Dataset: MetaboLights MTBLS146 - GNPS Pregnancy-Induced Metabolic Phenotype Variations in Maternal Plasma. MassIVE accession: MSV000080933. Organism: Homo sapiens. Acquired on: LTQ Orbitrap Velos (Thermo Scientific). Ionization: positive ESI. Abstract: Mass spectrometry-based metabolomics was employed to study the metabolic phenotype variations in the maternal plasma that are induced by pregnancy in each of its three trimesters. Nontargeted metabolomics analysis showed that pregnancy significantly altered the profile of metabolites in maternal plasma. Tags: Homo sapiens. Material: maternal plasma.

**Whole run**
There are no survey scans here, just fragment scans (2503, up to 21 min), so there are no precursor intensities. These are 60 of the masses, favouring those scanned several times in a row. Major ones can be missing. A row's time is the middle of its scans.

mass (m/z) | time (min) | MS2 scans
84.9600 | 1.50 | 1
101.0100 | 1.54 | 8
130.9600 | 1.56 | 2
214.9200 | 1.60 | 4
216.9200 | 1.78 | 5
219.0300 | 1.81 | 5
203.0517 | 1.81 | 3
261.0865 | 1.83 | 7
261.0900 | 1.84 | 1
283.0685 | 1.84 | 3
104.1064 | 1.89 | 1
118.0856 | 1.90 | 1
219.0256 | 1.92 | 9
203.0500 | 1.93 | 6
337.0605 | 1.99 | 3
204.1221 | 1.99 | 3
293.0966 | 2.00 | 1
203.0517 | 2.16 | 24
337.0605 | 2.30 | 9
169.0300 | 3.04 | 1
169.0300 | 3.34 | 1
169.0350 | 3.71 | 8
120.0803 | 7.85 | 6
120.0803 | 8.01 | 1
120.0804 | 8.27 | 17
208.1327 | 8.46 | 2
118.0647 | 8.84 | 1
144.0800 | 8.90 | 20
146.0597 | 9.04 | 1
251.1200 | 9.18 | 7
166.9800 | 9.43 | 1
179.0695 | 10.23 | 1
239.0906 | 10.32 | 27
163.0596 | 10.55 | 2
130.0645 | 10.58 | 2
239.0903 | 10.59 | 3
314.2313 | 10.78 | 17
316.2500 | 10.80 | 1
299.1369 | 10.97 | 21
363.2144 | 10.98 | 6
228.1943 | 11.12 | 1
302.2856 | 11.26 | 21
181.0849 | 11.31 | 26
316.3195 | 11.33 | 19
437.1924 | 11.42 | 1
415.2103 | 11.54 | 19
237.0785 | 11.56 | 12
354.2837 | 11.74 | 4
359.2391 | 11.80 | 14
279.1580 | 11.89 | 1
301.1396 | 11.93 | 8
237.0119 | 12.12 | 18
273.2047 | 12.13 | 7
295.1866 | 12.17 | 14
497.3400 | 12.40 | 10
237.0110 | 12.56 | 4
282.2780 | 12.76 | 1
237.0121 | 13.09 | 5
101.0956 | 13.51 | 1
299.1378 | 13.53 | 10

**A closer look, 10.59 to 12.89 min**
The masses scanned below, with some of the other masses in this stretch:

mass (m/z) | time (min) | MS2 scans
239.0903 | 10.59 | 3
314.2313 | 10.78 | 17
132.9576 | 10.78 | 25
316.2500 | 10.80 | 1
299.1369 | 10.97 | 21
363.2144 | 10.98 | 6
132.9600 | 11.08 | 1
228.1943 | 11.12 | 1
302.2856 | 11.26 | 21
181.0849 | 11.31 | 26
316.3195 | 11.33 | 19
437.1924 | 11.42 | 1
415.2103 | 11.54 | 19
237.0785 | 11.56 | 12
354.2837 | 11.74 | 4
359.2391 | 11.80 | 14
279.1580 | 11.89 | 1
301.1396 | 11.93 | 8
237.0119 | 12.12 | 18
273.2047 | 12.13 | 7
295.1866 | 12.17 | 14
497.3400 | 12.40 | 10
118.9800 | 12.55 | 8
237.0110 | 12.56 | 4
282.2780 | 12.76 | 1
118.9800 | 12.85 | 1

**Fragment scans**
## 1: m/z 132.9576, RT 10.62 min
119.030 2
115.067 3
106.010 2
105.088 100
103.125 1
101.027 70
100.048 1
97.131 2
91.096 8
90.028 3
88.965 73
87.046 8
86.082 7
Likely inorganic or metal-containing ion. This scan alone may not settle the call. Estimated probability 0.75.

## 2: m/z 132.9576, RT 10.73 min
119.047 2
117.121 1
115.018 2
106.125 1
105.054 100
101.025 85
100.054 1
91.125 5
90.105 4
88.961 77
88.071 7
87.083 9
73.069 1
Likely inorganic or metal-containing ion. This scan alone may not settle the call. Estimated probability 0.68.

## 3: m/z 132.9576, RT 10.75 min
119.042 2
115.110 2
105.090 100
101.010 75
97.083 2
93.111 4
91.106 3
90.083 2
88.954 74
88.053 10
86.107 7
Likely inorganic or metal-containing ion. This scan alone may not settle the call. Estimated probability 0.67.

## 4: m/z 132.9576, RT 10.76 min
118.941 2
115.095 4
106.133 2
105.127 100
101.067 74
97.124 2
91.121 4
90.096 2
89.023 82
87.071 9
Likely inorganic or metal-containing ion. This scan alone may not settle the call. Estimated probability 0.68.

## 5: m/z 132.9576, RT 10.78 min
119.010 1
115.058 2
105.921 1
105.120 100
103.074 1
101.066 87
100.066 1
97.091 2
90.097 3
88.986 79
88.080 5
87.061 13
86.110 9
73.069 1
Likely inorganic or metal-containing ion. This scan alone may not settle the call. Estimated probability 0.73.

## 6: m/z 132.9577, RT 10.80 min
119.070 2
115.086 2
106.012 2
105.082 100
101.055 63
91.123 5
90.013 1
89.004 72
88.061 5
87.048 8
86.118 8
Likely inorganic or metal-containing ion. This scan alone may not settle the call. Estimated probability 0.71.

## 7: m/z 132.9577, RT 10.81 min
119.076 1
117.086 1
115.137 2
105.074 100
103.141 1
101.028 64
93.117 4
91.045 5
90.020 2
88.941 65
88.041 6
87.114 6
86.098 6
Likely inorganic or metal-containing ion. This scan alone may not settle the call. Estimated probability 0.66.

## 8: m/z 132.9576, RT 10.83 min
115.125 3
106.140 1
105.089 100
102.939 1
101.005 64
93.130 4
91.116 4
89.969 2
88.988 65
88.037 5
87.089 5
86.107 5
Likely inorganic or metal-containing ion. This scan alone may not settle the call. Estimated probability 0.74.

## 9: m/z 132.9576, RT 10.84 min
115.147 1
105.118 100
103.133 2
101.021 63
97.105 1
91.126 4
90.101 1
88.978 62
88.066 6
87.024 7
Likely inorganic or metal-containing ion. This scan alone may not settle the call. Estimated probability 0.73.

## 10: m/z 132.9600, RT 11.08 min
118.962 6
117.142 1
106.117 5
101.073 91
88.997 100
Likely inorganic or metal-containing ion. This scan alone may not settle the call. Estimated probability 0.78.

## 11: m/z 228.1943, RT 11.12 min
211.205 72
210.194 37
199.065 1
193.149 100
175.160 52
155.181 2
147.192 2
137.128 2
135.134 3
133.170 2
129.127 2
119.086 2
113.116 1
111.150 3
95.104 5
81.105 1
The ion is C13H26NO2+. This scan alone may not settle the call. Some main peaks are unassigned, so the spectrum may be mixed.

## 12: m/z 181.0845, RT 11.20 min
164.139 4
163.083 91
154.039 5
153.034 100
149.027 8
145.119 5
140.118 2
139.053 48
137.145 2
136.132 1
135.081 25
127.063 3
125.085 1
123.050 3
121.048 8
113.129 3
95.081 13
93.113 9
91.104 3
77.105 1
Tentative composition C10H13O3+. This scan alone may not settle the call. Some main peaks are unassigned, so the spectrum may be mixed.

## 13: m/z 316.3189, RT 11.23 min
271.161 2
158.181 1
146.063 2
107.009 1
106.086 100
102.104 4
Tentative composition C19H42NO2+. Estimated probability 0.52.

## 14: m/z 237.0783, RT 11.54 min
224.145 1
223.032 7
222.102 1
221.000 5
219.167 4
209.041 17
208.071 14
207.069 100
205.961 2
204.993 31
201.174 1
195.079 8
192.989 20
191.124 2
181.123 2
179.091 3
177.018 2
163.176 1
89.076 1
Likely siloxane background ion. This scan alone may not settle the call. Estimated probability 0.93.

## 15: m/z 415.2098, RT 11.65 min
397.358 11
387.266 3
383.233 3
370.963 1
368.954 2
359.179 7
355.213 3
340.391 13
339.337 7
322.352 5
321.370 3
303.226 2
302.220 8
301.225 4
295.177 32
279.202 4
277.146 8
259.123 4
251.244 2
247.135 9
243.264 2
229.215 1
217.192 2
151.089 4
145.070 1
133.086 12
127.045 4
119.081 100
Tentative composition C24H31O6+. This scan alone may not settle the call. Some main peaks are unassigned, so the spectrum may be mixed.

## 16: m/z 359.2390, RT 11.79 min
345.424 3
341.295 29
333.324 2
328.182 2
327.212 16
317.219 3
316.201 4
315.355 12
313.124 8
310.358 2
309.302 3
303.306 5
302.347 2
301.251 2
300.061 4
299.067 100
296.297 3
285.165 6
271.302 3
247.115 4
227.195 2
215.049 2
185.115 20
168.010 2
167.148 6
Likely siloxane background ion. This scan alone may not settle the call. Estimated probability 0.93.

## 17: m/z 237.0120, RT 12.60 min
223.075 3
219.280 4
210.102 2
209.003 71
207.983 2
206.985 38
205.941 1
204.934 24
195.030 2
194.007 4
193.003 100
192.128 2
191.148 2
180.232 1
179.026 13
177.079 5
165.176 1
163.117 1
Likely inorganic or metal-containing ion. This scan alone may not settle the call. Estimated probability 0.77.

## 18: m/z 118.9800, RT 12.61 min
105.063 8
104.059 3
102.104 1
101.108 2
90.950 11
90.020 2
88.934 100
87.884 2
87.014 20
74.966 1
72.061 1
Likely inorganic or metal-containing ion. This scan alone may not settle the call. Estimated probability 0.78.

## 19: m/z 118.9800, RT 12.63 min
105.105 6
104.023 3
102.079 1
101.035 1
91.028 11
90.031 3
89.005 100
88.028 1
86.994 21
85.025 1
Likely inorganic or metal-containing ion. This scan alone may not settle the call. Estimated probability 0.78.

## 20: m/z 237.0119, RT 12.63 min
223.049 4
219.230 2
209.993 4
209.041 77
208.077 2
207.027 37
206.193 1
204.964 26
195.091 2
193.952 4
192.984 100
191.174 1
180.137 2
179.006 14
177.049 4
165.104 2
Likely inorganic or metal-containing ion. This scan alone may not settle the call. Estimated probability 0.75.

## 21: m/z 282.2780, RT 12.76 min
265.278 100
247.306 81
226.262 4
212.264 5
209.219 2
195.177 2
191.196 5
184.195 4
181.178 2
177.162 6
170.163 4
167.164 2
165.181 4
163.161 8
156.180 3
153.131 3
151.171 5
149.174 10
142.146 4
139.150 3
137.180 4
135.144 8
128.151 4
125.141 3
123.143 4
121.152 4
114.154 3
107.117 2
Tentative composition C18H36NO+. Estimated probability 0.66.

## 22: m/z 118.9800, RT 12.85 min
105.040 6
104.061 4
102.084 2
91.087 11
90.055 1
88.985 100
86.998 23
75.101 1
Likely inorganic or metal-containing ion. This scan alone may not settle the call. Estimated probability 0.78.

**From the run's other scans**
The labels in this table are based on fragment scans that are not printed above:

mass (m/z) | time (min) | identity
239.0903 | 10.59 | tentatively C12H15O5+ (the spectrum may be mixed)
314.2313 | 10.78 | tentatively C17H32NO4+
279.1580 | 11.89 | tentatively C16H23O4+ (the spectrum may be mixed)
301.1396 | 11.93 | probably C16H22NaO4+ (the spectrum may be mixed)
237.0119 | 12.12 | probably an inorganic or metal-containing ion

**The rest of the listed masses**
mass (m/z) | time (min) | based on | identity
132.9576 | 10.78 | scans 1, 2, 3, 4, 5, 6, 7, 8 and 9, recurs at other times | probably an inorganic or metal-containing ion (perhaps background, or a peak's tail)
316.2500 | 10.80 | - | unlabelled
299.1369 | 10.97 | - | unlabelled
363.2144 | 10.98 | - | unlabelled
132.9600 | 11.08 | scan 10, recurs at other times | probably an inorganic or metal-containing ion (perhaps background, or a peak's tail)
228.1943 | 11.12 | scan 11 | probably C13H26NO2+ (the spectrum may be mixed)
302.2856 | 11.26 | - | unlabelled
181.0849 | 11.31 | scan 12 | tentatively C10H13O3+ (the spectrum may be mixed)
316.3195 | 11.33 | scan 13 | tentatively C19H42NO2+
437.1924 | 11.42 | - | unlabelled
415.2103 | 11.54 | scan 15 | tentatively C24H31O6+ (the spectrum may be mixed)
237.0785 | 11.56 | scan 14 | probably a siloxane background ion
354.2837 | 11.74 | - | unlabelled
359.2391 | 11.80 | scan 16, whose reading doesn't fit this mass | unlabelled
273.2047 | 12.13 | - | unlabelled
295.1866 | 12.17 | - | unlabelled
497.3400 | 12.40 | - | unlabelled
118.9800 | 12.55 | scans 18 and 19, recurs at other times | probably an inorganic or metal-containing ion (perhaps background, or a peak's tail)
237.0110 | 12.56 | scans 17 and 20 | probably an inorganic or metal-containing ion
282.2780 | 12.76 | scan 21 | tentatively C18H36NO+
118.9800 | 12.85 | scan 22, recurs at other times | probably an inorganic or metal-containing ion (perhaps background, or a peak's tail)